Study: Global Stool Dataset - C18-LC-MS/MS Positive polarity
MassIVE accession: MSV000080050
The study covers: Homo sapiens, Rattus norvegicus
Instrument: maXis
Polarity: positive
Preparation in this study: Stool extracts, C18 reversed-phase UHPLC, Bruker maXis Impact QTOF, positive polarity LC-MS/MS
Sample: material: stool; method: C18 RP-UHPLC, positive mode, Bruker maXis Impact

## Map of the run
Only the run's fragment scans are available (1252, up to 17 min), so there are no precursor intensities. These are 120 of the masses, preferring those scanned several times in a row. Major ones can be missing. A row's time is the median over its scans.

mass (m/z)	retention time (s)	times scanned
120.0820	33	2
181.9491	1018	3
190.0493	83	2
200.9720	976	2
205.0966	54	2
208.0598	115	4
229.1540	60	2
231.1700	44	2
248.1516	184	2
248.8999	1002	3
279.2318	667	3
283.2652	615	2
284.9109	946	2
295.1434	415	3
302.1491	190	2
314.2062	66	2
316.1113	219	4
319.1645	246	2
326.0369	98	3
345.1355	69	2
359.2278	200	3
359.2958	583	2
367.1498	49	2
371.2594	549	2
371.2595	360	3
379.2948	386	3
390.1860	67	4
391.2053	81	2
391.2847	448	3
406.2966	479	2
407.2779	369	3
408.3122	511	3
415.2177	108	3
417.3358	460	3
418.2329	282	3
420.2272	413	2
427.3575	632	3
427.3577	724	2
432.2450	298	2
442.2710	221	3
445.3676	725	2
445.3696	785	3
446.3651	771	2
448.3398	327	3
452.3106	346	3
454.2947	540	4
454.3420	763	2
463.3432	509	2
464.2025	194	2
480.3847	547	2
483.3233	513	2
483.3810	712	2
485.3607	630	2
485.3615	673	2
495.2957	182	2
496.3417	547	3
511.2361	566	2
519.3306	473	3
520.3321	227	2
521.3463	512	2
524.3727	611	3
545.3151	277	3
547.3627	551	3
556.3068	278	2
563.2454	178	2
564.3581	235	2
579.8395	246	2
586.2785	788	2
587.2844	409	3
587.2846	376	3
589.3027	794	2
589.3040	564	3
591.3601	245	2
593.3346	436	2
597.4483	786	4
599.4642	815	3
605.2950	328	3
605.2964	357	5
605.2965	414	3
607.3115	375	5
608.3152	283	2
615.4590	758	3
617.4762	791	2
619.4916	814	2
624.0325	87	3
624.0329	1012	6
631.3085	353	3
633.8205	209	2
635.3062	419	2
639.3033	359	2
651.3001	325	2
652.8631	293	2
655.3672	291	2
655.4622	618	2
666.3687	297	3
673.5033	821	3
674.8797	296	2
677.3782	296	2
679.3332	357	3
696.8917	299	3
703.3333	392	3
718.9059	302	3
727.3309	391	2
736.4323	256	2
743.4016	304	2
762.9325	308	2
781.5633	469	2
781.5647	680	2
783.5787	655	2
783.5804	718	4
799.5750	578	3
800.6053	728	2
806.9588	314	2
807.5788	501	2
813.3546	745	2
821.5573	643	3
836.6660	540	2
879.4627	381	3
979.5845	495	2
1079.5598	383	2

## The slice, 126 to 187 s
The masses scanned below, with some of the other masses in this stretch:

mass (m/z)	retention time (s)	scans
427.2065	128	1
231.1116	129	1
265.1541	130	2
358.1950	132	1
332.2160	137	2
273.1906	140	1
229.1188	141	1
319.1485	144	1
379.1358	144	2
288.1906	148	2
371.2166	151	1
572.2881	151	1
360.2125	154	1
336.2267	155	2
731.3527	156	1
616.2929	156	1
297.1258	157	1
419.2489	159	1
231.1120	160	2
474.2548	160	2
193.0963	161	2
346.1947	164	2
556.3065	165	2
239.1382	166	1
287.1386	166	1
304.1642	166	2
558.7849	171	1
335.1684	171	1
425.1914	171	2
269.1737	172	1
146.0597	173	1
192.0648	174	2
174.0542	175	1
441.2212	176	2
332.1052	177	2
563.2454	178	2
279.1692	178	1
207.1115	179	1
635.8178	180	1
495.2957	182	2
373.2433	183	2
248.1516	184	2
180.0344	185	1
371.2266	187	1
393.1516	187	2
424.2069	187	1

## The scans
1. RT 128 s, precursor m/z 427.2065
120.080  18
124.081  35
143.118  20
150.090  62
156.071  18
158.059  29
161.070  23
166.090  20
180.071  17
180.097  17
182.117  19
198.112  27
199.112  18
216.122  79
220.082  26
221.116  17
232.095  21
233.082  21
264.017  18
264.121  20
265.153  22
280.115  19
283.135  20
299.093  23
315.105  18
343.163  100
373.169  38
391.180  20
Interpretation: Losses from the precursor: 2 H2O to 391.180, 3 H2O to 373.169, C6H10O5 to 265.153. No confident formula. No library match.

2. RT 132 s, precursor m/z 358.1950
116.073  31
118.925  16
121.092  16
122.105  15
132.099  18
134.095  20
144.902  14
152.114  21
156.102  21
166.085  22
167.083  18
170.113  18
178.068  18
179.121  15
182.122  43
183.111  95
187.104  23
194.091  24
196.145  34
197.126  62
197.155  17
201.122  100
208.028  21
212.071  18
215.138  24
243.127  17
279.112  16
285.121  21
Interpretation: Ion formula probably C16H28N3O6+. This scan alone may not settle the call. Estimated probability 0.63.
Ranked candidates for C16H27N3O6 [M+H]+: Glu-Ile-Pro, CCC(C)C(NC(=O)C(N)CCC(=O)O)C(=O)N1CCCC1C(=O)O, p=0.11; Glu-Leu-Pro, CC(C)CC(NC(=O)C(N)CCC(=O)O)C(=O)N1CCCC1C(=O)O, p=0.05; something else, p=0.84
Fragment ions: 134.095 C9H12N+; 156.102 C8H14NO2+; 166.085 C9H12NO2+ (loss of C7H16N2O4); 167.083 C13H11+; 183.111 C9H15N2O2+ (loss of C7H13NO4); 194.091 C9H12N3O2+ (loss of C7H16O4); 196.145 C10H18N3O+ (loss of C6H10O5); 197.126 C10H17N2O2+ (loss of C6H11NO4); 197.155 C12H21O2+ (loss of C4H7N3O4); 201.122 C9H17N2O3+ (loss of C7H11NO3); 212.071 C13H10NO2+; 215.138 C10H19N2O3+ (loss of C6H9NO3)

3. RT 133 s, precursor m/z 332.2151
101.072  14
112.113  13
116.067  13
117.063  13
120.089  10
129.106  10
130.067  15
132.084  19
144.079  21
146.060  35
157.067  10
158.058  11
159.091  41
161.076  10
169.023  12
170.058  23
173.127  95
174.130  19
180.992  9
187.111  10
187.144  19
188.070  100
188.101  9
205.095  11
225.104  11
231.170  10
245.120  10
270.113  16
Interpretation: Ion formula probably C15H30N3O5+. This scan alone may not settle the call. Estimated probability 0.60.
Fragment ions: 101.072 C4H9N2O+; 112.113 C7H14N+; 144.079 C10H10N+; 146.060 C9H8NO+; 159.091 C10H11N2+; 169.023 C6H5N2O4+; 170.058 C11H8NO+; 173.127 C8H17N2O2+ (loss of C7H13NO3); 187.111 C13H15O+; 187.144 C9H19N2O2+ (loss of C6H11NO3); 188.101 C7H14N3O3+ (loss of C8H16O2); 231.170 C11H23N2O3+ (loss of C4H7NO2)

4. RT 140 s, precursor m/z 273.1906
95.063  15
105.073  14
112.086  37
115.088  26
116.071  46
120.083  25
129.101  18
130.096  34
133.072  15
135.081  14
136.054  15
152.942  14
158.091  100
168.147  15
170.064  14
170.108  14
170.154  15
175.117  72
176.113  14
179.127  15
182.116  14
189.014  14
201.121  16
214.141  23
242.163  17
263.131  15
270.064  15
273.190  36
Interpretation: Small ions: 130.096 C5H12N3O+, 116.071 C5H10NO2+, 115.088 C5H11N2O+. No confident formula. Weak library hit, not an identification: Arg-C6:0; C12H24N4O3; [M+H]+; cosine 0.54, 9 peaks.

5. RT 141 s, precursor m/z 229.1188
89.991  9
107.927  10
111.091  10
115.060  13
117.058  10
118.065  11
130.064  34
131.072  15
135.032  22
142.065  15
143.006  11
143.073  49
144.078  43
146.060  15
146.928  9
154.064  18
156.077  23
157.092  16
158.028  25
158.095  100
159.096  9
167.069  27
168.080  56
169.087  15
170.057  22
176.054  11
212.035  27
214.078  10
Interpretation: Formula candidates: C10H17N2O4+, score 0.24. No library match.

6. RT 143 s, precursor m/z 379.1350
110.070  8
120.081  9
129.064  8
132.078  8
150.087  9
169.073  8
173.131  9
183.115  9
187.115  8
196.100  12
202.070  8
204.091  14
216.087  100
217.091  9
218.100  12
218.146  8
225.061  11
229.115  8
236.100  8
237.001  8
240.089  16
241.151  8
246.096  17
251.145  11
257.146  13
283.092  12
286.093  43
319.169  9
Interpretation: C15H19N6O6+; most likely C15H18N6O6 as [M+H]+. No structure assigned. This scan alone may not settle the call. Estimated probability 0.78.
Ranked candidates for C15H18N6O6 [M+H]+: COC(=O)NC(C(=O)O)C(O)Cc1c(C)nc2n(C)c3nc[nH]c3c(=O)n12 (in silico), p=0.16; something else, p=0.84
Fragment ions: 110.070 C5H8N3+; 120.081 C8H10N+; 150.087 C4H12N3O3+; 225.061 C8H9N4O4+ (loss of C7H10N2O2); 236.100 C6H14N5O5+ (loss of C9H5NO); 240.089 C12H10N5O+ (loss of C3H9NO5); 286.093 C13H12N5O3+ (loss of C2H7NO3)

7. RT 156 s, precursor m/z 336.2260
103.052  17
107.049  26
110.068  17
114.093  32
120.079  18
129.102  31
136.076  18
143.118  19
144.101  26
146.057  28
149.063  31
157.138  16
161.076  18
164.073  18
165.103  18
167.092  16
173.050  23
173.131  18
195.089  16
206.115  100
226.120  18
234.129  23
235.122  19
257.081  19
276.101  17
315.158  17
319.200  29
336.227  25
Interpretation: Formula candidates: C18H30N3O3+, score 0.38. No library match.

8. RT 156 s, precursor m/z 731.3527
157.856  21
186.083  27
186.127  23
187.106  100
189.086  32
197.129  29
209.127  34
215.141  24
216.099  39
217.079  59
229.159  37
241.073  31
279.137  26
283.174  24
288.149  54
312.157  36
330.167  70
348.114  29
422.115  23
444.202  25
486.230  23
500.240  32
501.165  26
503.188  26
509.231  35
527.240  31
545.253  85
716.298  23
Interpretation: No confident formula. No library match.

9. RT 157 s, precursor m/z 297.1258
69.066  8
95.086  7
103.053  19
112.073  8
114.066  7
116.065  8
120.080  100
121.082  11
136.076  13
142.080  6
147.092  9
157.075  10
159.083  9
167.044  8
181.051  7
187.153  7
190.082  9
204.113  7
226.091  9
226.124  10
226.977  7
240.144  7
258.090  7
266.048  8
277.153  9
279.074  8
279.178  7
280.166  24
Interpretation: C14H21N2O3S+; most likely C14H20N2O3S as [M+H]+. No structure assigned. This scan alone may not settle the call. Estimated probability 0.71.
Ranked candidates for C14H20N2O3S [M+H]+: H-Phe-Met-OH, CSCCC(NC(=O)C(N)Cc1ccccc1)C(=O)O, p=0.13; something else, p=0.87
Fragment ions: 95.086 C7H11+; 103.053 C8H7+ (loss of C6H14N2O3S); 120.080 C8H10N+ (loss of C6H11NO3S); 136.076 C8H10NO+ (loss of C6H11NO2S); 147.092 C9H11N2+ (loss of C5H10O3S); 157.075 C10H9N2+; 159.083 C8H15OS+ (loss of C6H6N2O2); 167.044 C7H7N2O3+ (loss of C7H14S); 226.091 C11H16NO2S+ (loss of C3H5NO); 226.124 C12H20NOS+ (loss of C2HNO2)

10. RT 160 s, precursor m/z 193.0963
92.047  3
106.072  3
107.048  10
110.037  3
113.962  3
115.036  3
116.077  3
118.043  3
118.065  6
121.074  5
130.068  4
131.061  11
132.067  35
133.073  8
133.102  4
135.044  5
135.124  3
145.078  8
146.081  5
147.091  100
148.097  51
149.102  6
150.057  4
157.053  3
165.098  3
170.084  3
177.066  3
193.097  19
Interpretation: C10H13N2O2+; most likely C10H12N2O2 as [M+H]+. No structure assigned. Estimated probability 0.93.
Fragment ions: 107.048 C7H7O+ (loss of C3H6N2O); 118.065 C8H8N+ (loss of C2H5NO2); 121.074 C7H9N2+ (loss of C3H4O2); 131.061 C8H7N2+ (loss of C2H6O2); 135.044 C8H7O2+ (loss of C2H6N2); 147.091 C9H11N2+ (loss of CH2O2); 193.097 C10H13N2O2+ precursor

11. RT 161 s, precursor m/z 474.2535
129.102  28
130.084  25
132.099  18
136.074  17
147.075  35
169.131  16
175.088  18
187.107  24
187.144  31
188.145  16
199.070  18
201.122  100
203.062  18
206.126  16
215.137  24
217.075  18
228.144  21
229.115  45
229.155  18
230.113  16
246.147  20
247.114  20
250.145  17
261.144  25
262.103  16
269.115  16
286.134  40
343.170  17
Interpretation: C20H36N5O8+; most likely C20H35N5O8 as [M+H]+. No structure assigned. This scan alone may not settle the call. Estimated probability 0.85.
Fragment ions: 129.102 C6H13N2O+; 147.075 C5H11N2O3+; 175.088 C10H11N2O+; 187.107 C8H15N2O3+; 187.144 C9H19N2O2+; 188.145 C13H18N+; 199.070 C8H11N2O4+; 201.122 C9H17N2O3+; 228.144 C9H18N5O2+; 229.115 C5H17N4O6+; 229.155 C11H21N2O3+; 230.113 C9H16N3O4+; 246.147 C15H20NO2+; 250.145 C14H20NO3+; 261.144 C11H21N2O5+; 262.103 C9H16N3O6+; 286.134 C7H20N5O7+ (loss of C13H16O)

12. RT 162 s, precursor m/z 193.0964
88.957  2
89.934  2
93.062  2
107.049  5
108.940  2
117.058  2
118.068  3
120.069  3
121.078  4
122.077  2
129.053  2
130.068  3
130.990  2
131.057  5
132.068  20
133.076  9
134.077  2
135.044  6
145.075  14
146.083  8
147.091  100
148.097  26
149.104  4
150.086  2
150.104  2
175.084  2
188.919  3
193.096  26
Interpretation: C10H13N2O2+; most likely C10H12N2O2 as [M+H]+. No structure assigned. Estimated probability 0.95.
Fragment ions: 107.049 C7H7O+ (loss of C3H6N2O); 133.076 C8H9N2+ (loss of C2H4O2); 135.044 C8H7O2+ (loss of C2H6N2); 145.075 C9H9N2+ (loss of CH4O2); 147.091 C9H11N2+ (loss of CH2O2); 193.096 C10H13N2O2+ precursor

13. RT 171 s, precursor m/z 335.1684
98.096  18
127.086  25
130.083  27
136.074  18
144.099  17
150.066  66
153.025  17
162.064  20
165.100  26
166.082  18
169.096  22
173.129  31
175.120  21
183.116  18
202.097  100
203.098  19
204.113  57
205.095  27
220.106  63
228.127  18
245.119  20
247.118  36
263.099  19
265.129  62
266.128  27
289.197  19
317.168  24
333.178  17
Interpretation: Small ions: 98.096 C6H12N+. No confident formula. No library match.

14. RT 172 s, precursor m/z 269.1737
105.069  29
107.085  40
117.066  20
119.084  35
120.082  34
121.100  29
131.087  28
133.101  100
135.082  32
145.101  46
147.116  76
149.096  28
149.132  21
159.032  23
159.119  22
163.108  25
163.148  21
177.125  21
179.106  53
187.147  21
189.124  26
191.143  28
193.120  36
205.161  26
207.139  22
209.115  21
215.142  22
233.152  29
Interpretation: C15H25O4+ fits the precursor's mass; [M+H]+ of C15H24O4. Structure not assigned.
Fragment ions: 105.069 C8H9+ (loss of C7H16O4); 107.085 C8H11+ (loss of C7H14O4); 119.084 C9H11+ (loss of C6H14O4); 121.100 C9H13+ (loss of C6H12O4); 131.087 C10H11+; 133.101 C10H13+ (loss of C5H12O4); 135.082 C9H11O+ (loss of C6H14O3); 145.101 C11H13+; 147.116 C11H15+ (loss of C4H10O4); 149.096 C10H13O+ (loss of C5H12O3); 149.132 C11H17+ (loss of C4H8O4); 163.148 C12H19+ (loss of C3H6O4); 177.125 C12H17O+ (loss of C3H8O3); 179.106 C11H15O2+ (loss of C4H10O2); 187.147 C14H19+; 191.143 C13H19O+ (loss of C2H6O3); 193.120 C12H17O2+ (loss of C3H8O2); 207.139 C13H19O2+ (loss of C2H6O2); 209.115 C12H17O3+ (loss of C3H8O); 215.142 C15H19O+ (loss of 3 H2O); 233.152 C15H21O2+ (loss of 2 H2O)

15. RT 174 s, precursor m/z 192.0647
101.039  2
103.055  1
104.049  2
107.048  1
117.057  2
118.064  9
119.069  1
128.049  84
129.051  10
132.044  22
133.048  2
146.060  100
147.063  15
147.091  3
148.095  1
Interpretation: (2-oxo-2,3-dihydro-1H-indol-3-yl)acetic acid, C10H9NO3, [M+H]+, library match (level 2). SMILES O=C(O)CC1C(O)=Nc2ccccc21. (Organoheterocyclic compounds > Indoles and derivatives).
Fragment ions: 101.039 C8H5+ (loss of C2H5NO3); 104.049 C7H6N+ (loss of C3H4O3); 118.064 C8H8N+ (loss of C2H2O3); 128.049 C9H6N+ (loss of CH2O2 + H2O); 132.044 C8H6NO+ from *C1C(O)=Nc2ccccc21; 146.060 C9H8NO+ (loss of CH2O2)

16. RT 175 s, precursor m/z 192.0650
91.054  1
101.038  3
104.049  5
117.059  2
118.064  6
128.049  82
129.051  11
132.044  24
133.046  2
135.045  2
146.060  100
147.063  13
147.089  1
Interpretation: [M+H]+ of (2-oxo-2,3-dihydro-1H-indol-3-yl)acetic acid (C10H9NO3); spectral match. O=C(O)CC1C(O)=Nc2ccccc21. Compound class: Organoheterocyclic compounds / Indoles and derivatives.
Fragment ions: 91.054 C7H7+ benzyl/tropylium; 101.038 C8H5+ (loss of C2H5NO3); 104.049 C7H6N+ (loss of C3H4O3); 118.064 C8H8N+ (loss of C2H2O3); 128.049 C9H6N+ (loss of CH2O2 + H2O); 132.044 C8H6NO+ from *C1C(O)=Nc2ccccc21; 146.060 C9H8NO+ (loss of CH2O2)

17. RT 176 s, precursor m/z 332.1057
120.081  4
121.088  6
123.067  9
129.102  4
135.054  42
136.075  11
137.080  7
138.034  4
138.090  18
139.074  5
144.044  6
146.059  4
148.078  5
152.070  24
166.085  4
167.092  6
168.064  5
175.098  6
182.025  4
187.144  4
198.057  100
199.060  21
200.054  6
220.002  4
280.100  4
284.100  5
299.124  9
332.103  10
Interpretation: C16H18N3O3S+; most likely C16H17N3O3S as [M+H]+. No structure assigned. Estimated probability 0.95. Likely class: Benzimidazoles.
Ranked candidates for C16H17N3O3S [M+H]+: COc1c(CO)cnc(CSc2nc3ccc(O)cc3[nH]2)c1C (in silico), p=0.15; COc1c(C)cnc(CSc2nc3ccc(O)cc3[nH]2)c1OC, p=0.08; something else, p=0.77
Fragment ions: 120.081 C8H10N+; 135.054 C7H7N2O+ (loss of C9H11NO2S); 136.075 C8H10NO+ (loss of C8H8N2O2S); 138.090 C8H12NO+ (loss of C8H6N2O2S); 139.074 C8H11O2+ (loss of C8H7N3OS); 144.044 C9H6NO+ (loss of C7H12N2O2S); 152.070 C8H10NO2+ (loss of C8H8N2OS); 166.085 C9H12NO2+ (loss of C7H6N2OS); 168.064 C8H10NO3+ (loss of C8H8N2S); 198.057 C9H12NO2S+ (loss of C7H6N2O); 200.054 C12H10NS+ (loss of C4H8N2O3); 284.100 C15H14N3O3+ (loss of CH4S); 332.103 C16H18N3O3S+ precursor

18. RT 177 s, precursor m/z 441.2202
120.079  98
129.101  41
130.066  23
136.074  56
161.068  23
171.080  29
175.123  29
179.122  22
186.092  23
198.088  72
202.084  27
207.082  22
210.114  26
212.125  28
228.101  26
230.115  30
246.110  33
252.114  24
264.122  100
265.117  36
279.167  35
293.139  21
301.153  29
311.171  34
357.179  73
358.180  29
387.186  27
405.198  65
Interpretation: Losses from the precursor: 2 H2O to 405.198, 3 H2O to 387.186, C6H10O5 to 279.167. No confident formula. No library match.

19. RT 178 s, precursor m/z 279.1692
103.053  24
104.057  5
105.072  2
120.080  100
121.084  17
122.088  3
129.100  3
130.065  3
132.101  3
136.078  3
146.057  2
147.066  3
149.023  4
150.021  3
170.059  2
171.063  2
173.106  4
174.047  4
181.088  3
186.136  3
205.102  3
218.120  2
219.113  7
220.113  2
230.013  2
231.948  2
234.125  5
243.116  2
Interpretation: The ion is C15H23N2O3+. Estimated probability 1.00. Likely class: Carboxylic acids and derivatives.
Fragment ions: 103.053 C8H7+ (loss of C7H16N2O3); 120.080 C8H10N+ (loss of C7H13NO3); 149.023 C8H5O3+ (loss of C7H18N2); 219.113 C12H15N2O2+ (loss of C3H8O)

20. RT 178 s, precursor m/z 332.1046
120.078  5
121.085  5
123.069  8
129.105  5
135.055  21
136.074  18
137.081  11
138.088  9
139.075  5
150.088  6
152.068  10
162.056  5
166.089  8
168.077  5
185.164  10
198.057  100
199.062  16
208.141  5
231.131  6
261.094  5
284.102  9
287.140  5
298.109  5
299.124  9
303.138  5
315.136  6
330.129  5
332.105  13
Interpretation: Ion formula probably C16H18N3O3S+. Estimated probability 0.59.
Ranked candidates for C16H17N3O3S [M+H]+: COc1c(C)cnc(CS(=O)c2nc3ccc(O)cc3[nH]2)c1C, p=0.40; something else, p=0.60
Fragment ions: 135.055 C7H7N2O+ (loss of C9H11NO2S); 136.074 C8H10NO+ (loss of C8H8N2O2S); 139.075 C8H11O2+ (loss of C8H7N3OS); 150.088 C4H12N3O3+ (loss of C12H6S); 168.077 C7H10N3O2+ (loss of C9H8OS); 198.057 C9H12NO2S+ (loss of C7H6N2O); 261.094 C15H17O2S+ (loss of CHN3O); 284.102 C15H14N3O3+ (loss of CH4S); 332.105 C16H18N3O3S+ precursor

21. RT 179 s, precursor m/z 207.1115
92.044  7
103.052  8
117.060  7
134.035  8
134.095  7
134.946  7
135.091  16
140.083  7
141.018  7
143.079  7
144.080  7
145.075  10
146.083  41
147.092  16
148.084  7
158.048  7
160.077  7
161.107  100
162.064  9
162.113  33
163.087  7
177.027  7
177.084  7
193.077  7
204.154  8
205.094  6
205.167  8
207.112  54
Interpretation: Ion formula probably C11H15N2O2+. This scan alone may not settle the call. Estimated probability 0.71.
Fragment ions: 103.052 C8H7+ (loss of C3H8N2O2); 134.095 C9H12N+ (loss of C2H3NO2); 135.091 C8H11N2+ (loss of C3H4O2); 144.080 C10H10N+ (loss of CH5NO2); 145.075 C9H9N2+ (loss of C2H6O2); 147.092 C9H11N2+ (loss of C2H4O2); 160.077 C10H10NO+ (loss of CH5NO); 161.107 C10H13N2+ (loss of CH2O2); 163.087 C9H11N2O+ (loss of C2H4O); 207.112 C11H15N2O2+ precursor

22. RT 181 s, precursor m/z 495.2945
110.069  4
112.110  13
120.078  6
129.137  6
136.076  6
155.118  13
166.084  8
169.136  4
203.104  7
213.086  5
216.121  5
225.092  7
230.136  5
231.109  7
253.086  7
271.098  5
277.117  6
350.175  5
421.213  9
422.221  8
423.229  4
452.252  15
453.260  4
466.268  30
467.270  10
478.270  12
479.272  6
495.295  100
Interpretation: C28H39N4O4+; most likely C28H38N4O4 as [M+H]+. No structure assigned. Estimated probability 0.72. Likely class: Macrolactams. This scan alone may not settle the call.
Ranked candidates for C28H38N4O4 [M+H]+: O=C1CC2NCCCNCCCCN(CCCN1)C(=O)CCc1ccc(O)c(c1)Oc1ccc2cc1 (in silico), p=0.12; something else, p=0.88
Fragment ions: 110.069 C5H8N3+; 129.137 C7H17N2+; 136.076 C8H10NO+; 155.118 C8H15N2O+; 213.086 C9H13N2O4+; 216.121 C10H18NO4+; 225.092 C15H13O2+; 230.136 C11H20NO4+; 231.109 C8H15N4O4+; 253.086 C16H13O3+; 277.117 C14H17N2O4+; 350.175 C22H24NO3+ (loss of C6H15N3O); 421.213 C25H29N2O4+ (loss of C3H10N2); 423.229 C25H31N2O4+ (loss of C3H8N2); 452.252 C26H34N3O4+ (loss of C2H5N); 466.268 C27H36N3O4+ (loss of CH3N); 478.270 C28H36N3O4+ (loss of NH3); 495.295 C28H39N4O4+ precursor

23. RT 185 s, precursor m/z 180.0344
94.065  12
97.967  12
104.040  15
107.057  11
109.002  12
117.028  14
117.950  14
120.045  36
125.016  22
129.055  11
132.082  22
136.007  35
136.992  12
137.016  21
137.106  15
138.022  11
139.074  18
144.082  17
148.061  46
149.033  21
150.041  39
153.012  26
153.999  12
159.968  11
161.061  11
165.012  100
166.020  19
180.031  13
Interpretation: Losses from the precursor: C2H2O to 138.022. No confident formula. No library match.

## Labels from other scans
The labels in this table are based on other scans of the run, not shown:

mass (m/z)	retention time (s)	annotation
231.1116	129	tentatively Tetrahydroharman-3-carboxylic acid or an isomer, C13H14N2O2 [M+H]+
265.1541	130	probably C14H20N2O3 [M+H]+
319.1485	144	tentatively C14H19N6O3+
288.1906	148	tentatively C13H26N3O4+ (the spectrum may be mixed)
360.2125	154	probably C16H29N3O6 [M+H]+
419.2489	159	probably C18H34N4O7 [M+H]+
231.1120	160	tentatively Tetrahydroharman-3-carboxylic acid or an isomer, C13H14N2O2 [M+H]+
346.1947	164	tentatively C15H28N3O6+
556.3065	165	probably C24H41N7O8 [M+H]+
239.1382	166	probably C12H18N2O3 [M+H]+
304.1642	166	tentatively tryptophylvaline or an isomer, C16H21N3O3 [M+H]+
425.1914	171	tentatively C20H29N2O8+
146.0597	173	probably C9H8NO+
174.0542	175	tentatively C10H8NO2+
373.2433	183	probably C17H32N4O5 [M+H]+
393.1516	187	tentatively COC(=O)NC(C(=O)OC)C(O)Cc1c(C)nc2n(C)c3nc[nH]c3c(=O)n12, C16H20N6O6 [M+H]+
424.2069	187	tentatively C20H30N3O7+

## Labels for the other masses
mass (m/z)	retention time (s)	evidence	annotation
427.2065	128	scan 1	unknown
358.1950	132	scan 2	tentatively C16H28N3O6+
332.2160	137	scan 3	tentatively C15H30N3O5+
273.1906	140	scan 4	unknown
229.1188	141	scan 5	unknown
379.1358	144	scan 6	probably C15H18N6O6 [M+H]+
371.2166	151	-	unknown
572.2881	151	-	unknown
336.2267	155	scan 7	unknown
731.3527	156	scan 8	unknown
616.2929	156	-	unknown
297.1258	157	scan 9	probably C14H20N2O3S [M+H]+
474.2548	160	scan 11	probably C20H35N5O8 [M+H]+
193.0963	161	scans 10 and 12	probably C10H12N2O2 [M+H]+
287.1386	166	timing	probably [M+H-NH3]+ of the molecule that gives 304.1642 (tentatively tryptophylvaline or an isomer)
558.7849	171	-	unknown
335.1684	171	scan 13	unknown
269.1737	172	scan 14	probably C15H24O4 [M+H]+
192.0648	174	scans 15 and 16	putatively (2-oxo-2,3-dihydro-1H-indol-3-yl)acetic acid, C10H9NO3 [M+H]+
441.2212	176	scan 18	unknown
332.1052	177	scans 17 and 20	probably C16H17N3O3S [M+H]+
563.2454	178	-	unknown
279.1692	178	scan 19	C15H23N2O3+
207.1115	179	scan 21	tentatively C11H15N2O2+
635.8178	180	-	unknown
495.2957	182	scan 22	probably C28H38N4O4 [M+H]+
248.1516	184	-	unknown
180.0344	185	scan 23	unknown
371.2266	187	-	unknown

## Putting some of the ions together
- At 166 s, 2 masses probably come from one molecule, tentatively tryptophylvaline or an isomer (C16H21N3O3): 304.1642 [M+H]+ and 287.1386 [M+H-NH3]+.